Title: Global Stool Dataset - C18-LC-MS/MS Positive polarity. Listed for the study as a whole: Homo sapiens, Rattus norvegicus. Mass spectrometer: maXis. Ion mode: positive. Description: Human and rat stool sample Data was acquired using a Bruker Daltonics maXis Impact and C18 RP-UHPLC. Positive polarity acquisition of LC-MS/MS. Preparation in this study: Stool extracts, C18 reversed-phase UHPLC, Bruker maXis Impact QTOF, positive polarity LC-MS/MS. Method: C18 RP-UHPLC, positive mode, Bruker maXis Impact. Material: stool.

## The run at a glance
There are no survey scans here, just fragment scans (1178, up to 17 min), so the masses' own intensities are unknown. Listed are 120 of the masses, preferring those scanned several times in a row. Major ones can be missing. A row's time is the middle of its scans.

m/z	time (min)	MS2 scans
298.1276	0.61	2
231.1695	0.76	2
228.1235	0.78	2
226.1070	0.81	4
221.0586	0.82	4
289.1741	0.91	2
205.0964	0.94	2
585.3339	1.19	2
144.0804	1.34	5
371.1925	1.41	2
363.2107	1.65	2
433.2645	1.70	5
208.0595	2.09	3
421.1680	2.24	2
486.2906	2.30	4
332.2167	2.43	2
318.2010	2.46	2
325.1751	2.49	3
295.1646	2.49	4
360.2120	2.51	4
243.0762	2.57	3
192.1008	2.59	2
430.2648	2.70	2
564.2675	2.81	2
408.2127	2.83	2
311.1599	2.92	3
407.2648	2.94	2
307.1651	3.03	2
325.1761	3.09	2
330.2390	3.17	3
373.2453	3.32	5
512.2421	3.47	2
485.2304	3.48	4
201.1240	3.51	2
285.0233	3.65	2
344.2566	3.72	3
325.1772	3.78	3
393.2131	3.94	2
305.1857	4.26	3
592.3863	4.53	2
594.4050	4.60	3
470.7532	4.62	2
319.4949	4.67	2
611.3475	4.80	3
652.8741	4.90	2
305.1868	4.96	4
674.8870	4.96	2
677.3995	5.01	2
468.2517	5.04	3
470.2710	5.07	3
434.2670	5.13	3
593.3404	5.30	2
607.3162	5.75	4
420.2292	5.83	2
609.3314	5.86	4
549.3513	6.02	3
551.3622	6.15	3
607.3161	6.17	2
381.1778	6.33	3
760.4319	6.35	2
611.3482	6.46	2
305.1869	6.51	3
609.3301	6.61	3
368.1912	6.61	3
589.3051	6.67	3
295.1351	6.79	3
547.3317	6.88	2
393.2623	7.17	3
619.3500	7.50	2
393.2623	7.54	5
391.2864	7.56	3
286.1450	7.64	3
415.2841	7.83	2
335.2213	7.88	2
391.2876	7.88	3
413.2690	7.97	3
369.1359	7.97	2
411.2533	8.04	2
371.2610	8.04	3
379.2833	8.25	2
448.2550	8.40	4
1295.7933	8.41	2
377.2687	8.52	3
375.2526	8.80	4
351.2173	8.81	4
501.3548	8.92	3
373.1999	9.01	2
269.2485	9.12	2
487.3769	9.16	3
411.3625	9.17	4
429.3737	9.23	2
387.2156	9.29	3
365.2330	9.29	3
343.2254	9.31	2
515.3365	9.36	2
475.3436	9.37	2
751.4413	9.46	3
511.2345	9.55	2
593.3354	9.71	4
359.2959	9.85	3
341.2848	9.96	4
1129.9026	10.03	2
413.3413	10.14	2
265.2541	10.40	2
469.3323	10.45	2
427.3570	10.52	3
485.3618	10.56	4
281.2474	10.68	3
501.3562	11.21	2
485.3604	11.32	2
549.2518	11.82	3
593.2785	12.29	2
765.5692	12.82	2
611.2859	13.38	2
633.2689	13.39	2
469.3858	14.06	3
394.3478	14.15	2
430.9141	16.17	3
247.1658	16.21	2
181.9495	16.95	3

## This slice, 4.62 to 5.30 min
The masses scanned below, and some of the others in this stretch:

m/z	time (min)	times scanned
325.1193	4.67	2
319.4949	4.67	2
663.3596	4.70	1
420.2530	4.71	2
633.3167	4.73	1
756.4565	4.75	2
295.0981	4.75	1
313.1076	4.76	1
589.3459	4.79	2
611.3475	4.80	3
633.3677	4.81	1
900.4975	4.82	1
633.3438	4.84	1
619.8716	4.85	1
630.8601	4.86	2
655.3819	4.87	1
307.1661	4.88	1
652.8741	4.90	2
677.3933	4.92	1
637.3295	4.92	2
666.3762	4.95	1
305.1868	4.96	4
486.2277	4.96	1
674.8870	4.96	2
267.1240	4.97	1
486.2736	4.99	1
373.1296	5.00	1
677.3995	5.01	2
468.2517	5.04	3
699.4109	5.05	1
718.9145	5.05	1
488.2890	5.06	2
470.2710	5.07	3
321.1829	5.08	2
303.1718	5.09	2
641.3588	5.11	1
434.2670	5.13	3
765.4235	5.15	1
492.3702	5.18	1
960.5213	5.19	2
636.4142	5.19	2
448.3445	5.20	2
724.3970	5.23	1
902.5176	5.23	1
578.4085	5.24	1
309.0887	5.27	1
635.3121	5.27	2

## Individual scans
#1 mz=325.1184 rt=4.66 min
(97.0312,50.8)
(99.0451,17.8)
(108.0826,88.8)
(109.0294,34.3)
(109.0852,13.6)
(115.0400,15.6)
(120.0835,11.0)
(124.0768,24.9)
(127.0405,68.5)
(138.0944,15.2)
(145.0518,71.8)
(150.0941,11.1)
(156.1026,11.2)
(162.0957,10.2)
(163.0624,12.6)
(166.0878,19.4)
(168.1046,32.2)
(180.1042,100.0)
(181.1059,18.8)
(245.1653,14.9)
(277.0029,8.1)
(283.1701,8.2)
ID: Precursor loses C6H10O5 to 163.0624, C6H12O6 to 145.0518. Fragments with one fitting formula: 108.0826 C7H10N+.

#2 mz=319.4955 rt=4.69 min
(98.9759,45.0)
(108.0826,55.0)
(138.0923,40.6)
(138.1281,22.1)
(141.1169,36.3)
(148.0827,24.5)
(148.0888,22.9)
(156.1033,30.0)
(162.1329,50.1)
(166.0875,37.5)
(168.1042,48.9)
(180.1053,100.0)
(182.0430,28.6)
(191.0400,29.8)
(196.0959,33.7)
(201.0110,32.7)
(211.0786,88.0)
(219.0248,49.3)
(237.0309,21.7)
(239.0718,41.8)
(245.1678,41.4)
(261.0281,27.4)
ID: Fragments with one fitting formula: 108.0826 C7H10N+.

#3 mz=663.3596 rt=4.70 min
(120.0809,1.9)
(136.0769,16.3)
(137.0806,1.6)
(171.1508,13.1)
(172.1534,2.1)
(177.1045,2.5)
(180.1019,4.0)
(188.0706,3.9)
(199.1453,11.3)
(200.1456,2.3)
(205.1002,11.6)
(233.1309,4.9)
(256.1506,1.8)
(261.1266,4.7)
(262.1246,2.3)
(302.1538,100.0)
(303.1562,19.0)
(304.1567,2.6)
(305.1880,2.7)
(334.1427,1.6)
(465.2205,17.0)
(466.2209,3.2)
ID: Likely Tynorphin, CC(C)C(N)C(=O)NC(C(=O)NC(Cc1ccc(O)cc1)C(=O)N1CCCC1C(=O)NC(Cc1c[nH]c2ccccc12)C(=O)O)C(C)C or a close isomer (C35H46N6O7, [M+H]+). Estimated probability 0.75. Likely class: Polypeptides.
Peak assignments: 302.1538 = C21H20NO+; 261.1266 = C19H17O+; 205.1002 = C16H13+; 199.1453 = C10H19N2O2+; 180.1019 = C10H14NO2+; 171.1508 = C9H19N2O+; 136.0769 = C8H10NO+

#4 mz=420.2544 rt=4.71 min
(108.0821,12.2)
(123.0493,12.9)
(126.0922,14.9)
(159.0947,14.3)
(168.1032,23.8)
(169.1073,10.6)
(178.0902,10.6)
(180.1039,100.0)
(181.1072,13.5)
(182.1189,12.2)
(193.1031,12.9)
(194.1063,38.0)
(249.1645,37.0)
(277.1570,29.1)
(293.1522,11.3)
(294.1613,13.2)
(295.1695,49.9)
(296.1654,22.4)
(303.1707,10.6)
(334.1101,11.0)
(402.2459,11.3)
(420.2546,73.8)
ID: Tentative composition C22H34N3O5+. This scan alone may not settle the call. Estimated probability 0.73.
Peak assignments: 420.2546 = C22H34N3O5+ (precursor); 303.1707 = C17H23N2O3+; 296.1654 = C19H22NO2+; 295.1695 = C20H23O2+; 249.1645 = C19H21+; 193.1031 = C15H13+; 182.1189 = C10H16NO2+; 180.1039 = C10H14NO2+; 168.1032 = C9H14NO2+; 126.0922 = C7H12NO+; 108.0821 = C7H10N+

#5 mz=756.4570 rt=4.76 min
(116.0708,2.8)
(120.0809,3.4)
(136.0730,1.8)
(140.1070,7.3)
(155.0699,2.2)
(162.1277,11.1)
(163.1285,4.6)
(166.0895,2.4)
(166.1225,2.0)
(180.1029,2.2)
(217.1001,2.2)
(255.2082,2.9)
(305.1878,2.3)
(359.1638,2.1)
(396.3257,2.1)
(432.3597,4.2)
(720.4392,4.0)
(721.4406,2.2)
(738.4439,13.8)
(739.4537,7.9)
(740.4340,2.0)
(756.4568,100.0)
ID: Precursor loses H2O to 738.4439, 2 H2O to 720.4392. Fragments with one fitting formula: 116.0708 C5H10NO2+.

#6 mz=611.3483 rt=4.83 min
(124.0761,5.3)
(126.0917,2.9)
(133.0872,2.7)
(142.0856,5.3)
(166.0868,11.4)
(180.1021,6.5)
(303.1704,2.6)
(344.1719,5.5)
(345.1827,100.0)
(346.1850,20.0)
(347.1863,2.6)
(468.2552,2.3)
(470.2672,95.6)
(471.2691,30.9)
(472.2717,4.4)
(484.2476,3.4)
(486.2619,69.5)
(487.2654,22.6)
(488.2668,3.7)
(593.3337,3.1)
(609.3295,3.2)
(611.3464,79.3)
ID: Tentative composition C33H47N4O7+. Estimated probability 0.64.
Peak assignments: 611.3464 = C33H47N4O7+ (precursor); 344.1719 = C16H26NO7+; 180.1021 = C10H14NO2+; 166.0868 = C9H12NO2+; 142.0856 = C7H12NO2+; 124.0761 = C7H10NO+

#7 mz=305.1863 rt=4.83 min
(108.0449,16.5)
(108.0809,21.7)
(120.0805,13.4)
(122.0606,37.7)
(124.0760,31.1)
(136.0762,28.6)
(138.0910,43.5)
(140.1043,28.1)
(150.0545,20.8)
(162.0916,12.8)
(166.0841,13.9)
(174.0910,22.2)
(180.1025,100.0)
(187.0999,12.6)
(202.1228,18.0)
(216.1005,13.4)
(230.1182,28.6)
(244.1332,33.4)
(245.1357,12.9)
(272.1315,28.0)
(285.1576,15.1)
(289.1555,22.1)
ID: Tentative composition C17H25N2O3+. This scan alone may not settle the call. Estimated probability 0.75.
Peak assignments: 289.1555 = C16H21N2O3+ loss of CH4; 244.1332 = C15H18NO2+ loss of C2H7NO; 230.1182 = C14H16NO2+ loss of C3H9NO; 216.1005 = C13H14NO2+ loss of C4H11NO; 202.1228 = C13H16NO+; 180.1025 = C10H14NO2+; 174.0910 = C11H12NO+; 162.0916 = C10H12NO+; 150.0545 = C8H8NO2+; 138.0910 = C8H12NO+; 136.0762 = C8H10NO+; 124.0760 = C7H10NO+; 122.0606 = C7H8NO+; 120.0805 = C8H10N+; 108.0809 = C7H10N+; 108.0449 = C6H6NO+

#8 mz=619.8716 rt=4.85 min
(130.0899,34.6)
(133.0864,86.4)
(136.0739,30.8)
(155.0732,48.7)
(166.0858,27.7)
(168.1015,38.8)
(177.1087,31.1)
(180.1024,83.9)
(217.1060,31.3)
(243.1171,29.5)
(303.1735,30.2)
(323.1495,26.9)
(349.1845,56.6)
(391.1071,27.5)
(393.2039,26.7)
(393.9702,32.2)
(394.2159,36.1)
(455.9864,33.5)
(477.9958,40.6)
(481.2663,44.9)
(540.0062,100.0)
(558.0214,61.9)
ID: Likely inorganic or metal-containing ion. This scan alone may not settle the call. Estimated probability 0.77.

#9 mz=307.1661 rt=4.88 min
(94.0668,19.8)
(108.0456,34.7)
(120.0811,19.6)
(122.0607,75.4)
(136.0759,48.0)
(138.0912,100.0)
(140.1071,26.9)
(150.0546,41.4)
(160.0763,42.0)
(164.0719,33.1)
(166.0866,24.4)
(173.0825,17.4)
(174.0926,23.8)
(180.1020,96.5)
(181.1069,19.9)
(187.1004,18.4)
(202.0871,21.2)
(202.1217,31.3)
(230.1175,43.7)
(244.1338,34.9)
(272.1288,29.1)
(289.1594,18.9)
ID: Tentative composition C16H23N2O4+. Estimated probability 0.57.
Peak assignments: 272.1288 = C16H18NO3+ loss of H2O + NH3; 244.1338 = C15H18NO2+ loss of CH5NO2; 230.1175 = C14H16NO2+ loss of C2H7NO2; 202.1217 = C13H16NO+; 202.0871 = C12H12NO2+; 180.1020 = C10H14NO2+; 174.0926 = C11H12NO+; 173.0825 = C8H13O4+; 166.0866 = C9H12NO2+; 164.0719 = C9H10NO2+; 160.0763 = C10H10NO+; 150.0546 = C8H8NO2+; 140.1071 = C8H14NO+; 138.0912 = C8H12NO+; 136.0759 = C8H10NO+; 122.0607 = C7H8NO+; 120.0811 = C8H10N+; 108.0456 = C6H6NO+; 94.0668 = C6H8N+

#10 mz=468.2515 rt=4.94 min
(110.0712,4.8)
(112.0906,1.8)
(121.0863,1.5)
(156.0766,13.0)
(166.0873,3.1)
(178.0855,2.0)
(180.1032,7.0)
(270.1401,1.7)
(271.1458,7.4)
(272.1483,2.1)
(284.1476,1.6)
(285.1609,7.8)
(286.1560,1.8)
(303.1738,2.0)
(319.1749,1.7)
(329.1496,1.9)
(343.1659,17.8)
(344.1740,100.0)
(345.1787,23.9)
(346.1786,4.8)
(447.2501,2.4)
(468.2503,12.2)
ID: Formula candidates: C26H34N3O5+ 0.20.

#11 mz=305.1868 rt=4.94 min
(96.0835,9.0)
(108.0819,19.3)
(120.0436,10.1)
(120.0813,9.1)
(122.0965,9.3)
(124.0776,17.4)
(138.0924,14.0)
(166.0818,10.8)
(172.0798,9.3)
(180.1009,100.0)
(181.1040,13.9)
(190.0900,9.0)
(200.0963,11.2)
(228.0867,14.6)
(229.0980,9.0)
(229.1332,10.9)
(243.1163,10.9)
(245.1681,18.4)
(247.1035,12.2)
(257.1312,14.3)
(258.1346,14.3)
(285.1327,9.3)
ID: Tentative composition C17H25N2O3+. This scan alone may not settle the call. Estimated probability 0.69.
Peak assignments: 257.1312 = C15H17N2O2+; 229.1332 = C14H17N2O+ loss of C3H8O2; 180.1009 = C10H14NO2+; 138.0924 = C8H12NO+; 122.0965 = C8H12N+; 120.0813 = C8H10N+; 120.0436 = C7H6NO+; 108.0819 = C7H10N+

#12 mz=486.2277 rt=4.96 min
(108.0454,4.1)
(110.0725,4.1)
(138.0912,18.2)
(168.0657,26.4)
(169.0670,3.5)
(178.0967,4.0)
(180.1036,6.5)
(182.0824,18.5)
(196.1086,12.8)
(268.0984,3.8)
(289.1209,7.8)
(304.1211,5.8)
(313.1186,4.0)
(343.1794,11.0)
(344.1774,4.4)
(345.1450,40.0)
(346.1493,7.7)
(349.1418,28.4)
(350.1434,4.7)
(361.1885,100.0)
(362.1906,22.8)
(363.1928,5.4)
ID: Formula candidates: C23H37NO8P+ 0.21.

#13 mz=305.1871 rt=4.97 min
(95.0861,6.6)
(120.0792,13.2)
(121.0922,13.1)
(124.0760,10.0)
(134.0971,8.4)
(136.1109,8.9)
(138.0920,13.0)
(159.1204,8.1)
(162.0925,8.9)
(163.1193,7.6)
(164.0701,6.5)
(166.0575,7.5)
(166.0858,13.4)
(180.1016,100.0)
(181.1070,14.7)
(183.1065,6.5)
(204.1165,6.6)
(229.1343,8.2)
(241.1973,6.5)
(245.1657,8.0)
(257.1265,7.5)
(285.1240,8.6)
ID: Tentative composition C17H25N2O3+. This scan alone may not settle the call. Estimated probability 0.72.
Peak assignments: 257.1265 = C15H17N2O2+; 245.1657 = C15H21N2O+ loss of C2H4O2; 229.1343 = C14H17N2O+ loss of C3H8O2; 180.1016 = C10H14NO2+; 166.0858 = C9H12NO2+; 164.0701 = C9H10NO2+; 162.0925 = C10H12NO+; 138.0920 = C8H12NO+; 136.1109 = C9H14N+; 134.0971 = C9H12N+; 124.0760 = C7H10NO+; 120.0792 = C8H10N+; 95.0861 = C7H11+

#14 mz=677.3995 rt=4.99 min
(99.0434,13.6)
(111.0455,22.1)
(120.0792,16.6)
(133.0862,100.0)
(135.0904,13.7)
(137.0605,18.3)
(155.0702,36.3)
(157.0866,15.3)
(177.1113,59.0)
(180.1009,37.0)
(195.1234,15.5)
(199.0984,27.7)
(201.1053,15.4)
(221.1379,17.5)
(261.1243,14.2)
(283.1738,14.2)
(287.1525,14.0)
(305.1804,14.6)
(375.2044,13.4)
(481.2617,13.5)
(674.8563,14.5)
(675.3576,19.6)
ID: Fragments with one fitting formula: 111.0455 C6H7O2+.

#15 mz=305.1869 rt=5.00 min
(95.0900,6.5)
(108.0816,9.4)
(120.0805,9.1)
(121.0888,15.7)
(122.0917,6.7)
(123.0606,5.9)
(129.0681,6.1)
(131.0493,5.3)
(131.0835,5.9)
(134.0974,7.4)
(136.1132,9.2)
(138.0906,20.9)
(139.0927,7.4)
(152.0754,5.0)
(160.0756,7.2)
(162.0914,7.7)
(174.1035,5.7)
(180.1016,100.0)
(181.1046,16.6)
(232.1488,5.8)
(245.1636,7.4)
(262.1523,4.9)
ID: Ion C17H25N2O3+, likely [M+H]+ of C17H24N2O3; structure open. This scan alone may not settle the call. Estimated probability 0.71.
Peak assignments: 245.1636 = C15H21N2O+ loss of C2H4O2; 180.1016 = C10H14NO2+; 162.0914 = C10H12NO+; 160.0756 = C10H10NO+; 138.0906 = C8H12NO+; 136.1132 = C9H14N+; 134.0974 = C9H12N+; 131.0493 = C9H7O+; 120.0805 = C8H10N+; 108.0816 = C7H10N+

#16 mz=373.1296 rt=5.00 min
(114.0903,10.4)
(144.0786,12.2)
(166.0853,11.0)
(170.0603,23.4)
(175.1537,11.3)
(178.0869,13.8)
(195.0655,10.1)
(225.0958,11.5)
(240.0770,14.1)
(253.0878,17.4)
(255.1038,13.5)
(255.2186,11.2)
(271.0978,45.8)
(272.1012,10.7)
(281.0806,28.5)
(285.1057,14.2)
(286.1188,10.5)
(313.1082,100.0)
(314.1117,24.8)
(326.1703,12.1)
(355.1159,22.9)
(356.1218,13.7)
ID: Tentative composition C20H21O7+. Estimated probability 0.53.
Peak assignments: 355.1159 = C20H19O6+ loss of H2O; 313.1082 = C18H17O5+ loss of C2H4O2; 281.0806 = C17H13O4+ loss of C3H8O3; 271.0978 = C16H15O4+; 255.1038 = C16H15O3+; 253.0878 = C16H13O3+; 195.0655 = C10H11O4+

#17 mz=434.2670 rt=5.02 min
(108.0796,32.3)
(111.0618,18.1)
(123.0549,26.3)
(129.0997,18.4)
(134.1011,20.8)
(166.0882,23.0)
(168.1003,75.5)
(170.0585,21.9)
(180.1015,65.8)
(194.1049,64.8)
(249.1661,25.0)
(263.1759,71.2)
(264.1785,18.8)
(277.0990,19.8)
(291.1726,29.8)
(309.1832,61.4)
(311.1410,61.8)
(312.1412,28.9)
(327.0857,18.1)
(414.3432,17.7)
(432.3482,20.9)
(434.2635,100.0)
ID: The ion is C23H36N3O5+. This scan alone may not settle the call. Estimated probability 0.90.
Peak assignments: 434.2635 = C23H36N3O5+ (precursor); 263.1759 = C15H23N2O2+; 180.1015 = C10H14NO2+; 170.0585 = C11H8NO+; 168.1003 = C9H14NO2+; 123.0549 = C6H7N2O+; 108.0796 = C7H10N+

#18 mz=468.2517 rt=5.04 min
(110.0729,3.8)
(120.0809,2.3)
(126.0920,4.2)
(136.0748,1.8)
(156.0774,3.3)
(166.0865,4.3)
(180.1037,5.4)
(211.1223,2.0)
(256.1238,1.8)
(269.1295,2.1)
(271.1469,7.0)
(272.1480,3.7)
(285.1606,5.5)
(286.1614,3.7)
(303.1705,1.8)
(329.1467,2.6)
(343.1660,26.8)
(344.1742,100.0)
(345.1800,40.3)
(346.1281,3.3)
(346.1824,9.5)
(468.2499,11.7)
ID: Formula candidates: C26H34N3O5+ 0.28.

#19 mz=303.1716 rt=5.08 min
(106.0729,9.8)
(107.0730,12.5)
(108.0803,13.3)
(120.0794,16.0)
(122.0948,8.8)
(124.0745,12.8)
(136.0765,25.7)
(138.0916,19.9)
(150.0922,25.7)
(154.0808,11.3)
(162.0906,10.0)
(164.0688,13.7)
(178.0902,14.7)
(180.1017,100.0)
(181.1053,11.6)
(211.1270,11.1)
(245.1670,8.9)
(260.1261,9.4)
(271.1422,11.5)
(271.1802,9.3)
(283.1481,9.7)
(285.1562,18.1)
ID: Tentative composition C17H23N2O3+. Estimated probability 0.53.
Peak assignments: 271.1422 = C16H19N2O2+ loss of CH4O; 260.1261 = C15H18NO3+ loss of C2H5N; 245.1670 = C15H21N2O+ loss of C2H2O2; 180.1017 = C10H14NO2+; 162.0906 = C10H12NO+; 150.0922 = C9H12NO+; 138.0916 = C8H12NO+; 136.0765 = C8H10NO+; 124.0745 = C7H10NO+; 122.0948 = C8H12N+; 120.0794 = C8H10N+; 108.0803 = C7H10N+

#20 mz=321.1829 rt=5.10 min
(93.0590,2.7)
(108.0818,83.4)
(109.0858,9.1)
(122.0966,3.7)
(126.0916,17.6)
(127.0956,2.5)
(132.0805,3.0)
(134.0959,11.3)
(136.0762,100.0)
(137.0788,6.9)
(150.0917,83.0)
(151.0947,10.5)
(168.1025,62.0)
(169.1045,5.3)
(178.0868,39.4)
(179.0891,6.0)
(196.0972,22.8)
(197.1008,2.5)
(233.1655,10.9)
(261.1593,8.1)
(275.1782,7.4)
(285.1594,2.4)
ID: Ion C17H25N2O4+, likely [M+H]+ of C17H24N2O4; structure open. Estimated probability 0.89.
Peak assignments: 275.1782 = C16H23N2O2+ loss of CH2O2; 261.1593 = C15H21N2O2+ loss of C2H4O2; 233.1655 = C14H21N2O+ loss of C3H4O3; 196.0972 = C10H14NO3+; 178.0868 = C10H12NO2+; 168.1025 = C9H14NO2+; 150.0917 = C9H12NO+; 136.0762 = C8H10NO+; 134.0959 = C9H12N+; 126.0916 = C7H12NO+; 108.0818 = C7H10N+

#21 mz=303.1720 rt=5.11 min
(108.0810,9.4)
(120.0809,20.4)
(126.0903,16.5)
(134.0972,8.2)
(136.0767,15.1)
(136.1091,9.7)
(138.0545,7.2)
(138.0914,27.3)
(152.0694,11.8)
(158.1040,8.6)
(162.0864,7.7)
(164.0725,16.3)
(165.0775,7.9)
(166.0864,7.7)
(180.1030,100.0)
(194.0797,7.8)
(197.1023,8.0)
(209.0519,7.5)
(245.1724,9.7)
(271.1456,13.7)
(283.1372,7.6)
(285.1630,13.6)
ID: Ion C17H23N2O3+, likely [M+H]+ of C17H22N2O3; structure open. This scan alone may not settle the call. Estimated probability 0.71.
Peak assignments: 285.1630 = C17H21N2O2+ loss of H2O; 271.1456 = C16H19N2O2+ loss of CH4O; 194.0797 = C10H12NO3+; 180.1030 = C10H14NO2+; 166.0864 = C9H12NO2+; 164.0725 = C9H10NO2+; 152.0694 = C8H10NO2+; 138.0914 = C8H12NO+; 138.0545 = C7H8NO2+; 136.0767 = C8H10NO+; 134.0972 = C9H12N+; 126.0903 = C7H12NO+; 120.0809 = C8H10N+; 108.0810 = C7H10N+

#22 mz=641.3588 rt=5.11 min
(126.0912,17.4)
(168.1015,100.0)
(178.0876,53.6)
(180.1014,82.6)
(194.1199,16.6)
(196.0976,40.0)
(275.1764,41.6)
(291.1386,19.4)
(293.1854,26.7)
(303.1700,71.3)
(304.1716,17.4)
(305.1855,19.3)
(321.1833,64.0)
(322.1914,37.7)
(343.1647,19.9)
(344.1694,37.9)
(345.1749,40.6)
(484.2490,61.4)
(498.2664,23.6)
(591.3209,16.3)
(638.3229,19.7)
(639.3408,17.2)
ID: Comes out with scan 20, and the two masses fit one molecule, C17H24N2O4, as [M+H]+ there and [2M+H]+ here. So this ion is probably C34H49N4O8+.
Peak assignments: 591.3209 = C33H43N4O6+; 498.2664 = C32H36NO4+; 344.1694 = C16H26NO7+; 322.1914 = C20H24N3O+; 303.1700 = C17H23N2O3+; 293.1854 = C16H25N2O3+; 291.1386 = C20H19O2+; 275.1764 = C16H23N2O2+; 196.0976 = C10H14NO3+; 180.1014 = C10H14NO2+; 178.0876 = C10H12NO2+; 168.1015 = C9H14NO2+; 126.0912 = C7H12NO+

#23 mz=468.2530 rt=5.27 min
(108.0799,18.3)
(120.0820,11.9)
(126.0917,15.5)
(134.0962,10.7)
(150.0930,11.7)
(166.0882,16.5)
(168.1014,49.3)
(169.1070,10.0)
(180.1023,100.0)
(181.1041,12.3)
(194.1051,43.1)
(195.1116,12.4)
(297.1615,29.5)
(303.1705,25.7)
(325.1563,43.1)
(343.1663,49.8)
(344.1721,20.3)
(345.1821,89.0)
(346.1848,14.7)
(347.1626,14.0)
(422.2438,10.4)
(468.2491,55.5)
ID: Precursor loses CH2O2 to 422.2438. Formula candidates: C23H38N3O5S+ 0.38.

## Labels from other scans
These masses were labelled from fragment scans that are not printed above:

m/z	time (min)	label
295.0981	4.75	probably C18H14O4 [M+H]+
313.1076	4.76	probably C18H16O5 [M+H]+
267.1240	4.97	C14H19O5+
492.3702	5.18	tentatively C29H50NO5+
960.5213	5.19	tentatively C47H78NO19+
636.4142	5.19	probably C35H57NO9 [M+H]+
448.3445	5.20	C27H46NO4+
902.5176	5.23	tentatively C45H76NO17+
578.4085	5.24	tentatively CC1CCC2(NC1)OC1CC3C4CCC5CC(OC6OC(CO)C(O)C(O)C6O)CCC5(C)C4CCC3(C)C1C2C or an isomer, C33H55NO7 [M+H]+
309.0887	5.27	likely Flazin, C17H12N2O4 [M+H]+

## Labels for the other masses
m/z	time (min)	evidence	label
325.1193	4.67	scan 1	unassigned
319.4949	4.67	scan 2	unassigned
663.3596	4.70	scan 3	likely Tynorphin or an isomer, C35H46N6O7 [M+H]+
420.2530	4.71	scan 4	tentatively C22H34N3O5+
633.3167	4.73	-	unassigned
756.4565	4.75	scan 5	unassigned
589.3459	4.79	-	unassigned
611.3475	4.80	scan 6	tentatively C33H47N4O7+
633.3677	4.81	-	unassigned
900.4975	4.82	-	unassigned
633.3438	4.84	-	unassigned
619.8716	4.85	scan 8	probably an inorganic or metal-containing ion
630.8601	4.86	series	probably a PEG-type polymer or detergent, in a series with steps of C2H4O
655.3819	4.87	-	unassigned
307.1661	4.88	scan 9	tentatively C16H23N2O4+
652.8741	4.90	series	probably a PEG-type polymer or detergent, in a series with steps of C2H4O
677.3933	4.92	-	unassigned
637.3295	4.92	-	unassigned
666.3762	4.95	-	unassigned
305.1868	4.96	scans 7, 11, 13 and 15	probably C17H24N2O3 [M+H]+
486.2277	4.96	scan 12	unassigned
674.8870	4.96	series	probably a PEG-type polymer or detergent, in a series with steps of C2H4O
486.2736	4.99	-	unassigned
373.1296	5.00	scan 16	tentatively C20H21O7+
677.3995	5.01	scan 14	unassigned
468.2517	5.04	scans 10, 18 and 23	unassigned
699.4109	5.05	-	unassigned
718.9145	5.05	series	probably a PEG-type polymer or detergent, in a series with steps of C2H4O
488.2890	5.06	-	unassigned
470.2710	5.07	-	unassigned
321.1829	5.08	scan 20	probably C17H24N2O4 [M+H]+
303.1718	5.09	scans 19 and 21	probably C17H22N2O3 [M+H]+
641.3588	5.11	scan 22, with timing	probably [2M+H]+ of the molecule that gives 321.1829 (C17H24N2O4)
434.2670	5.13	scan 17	probably C23H36N3O5+
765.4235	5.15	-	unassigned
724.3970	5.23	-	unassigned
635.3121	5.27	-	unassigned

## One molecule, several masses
- At 5.08 min, 2 masses probably come from one molecule, C17H24N2O4: 321.1829 [M+H]+ and 641.3588 [2M+H]+.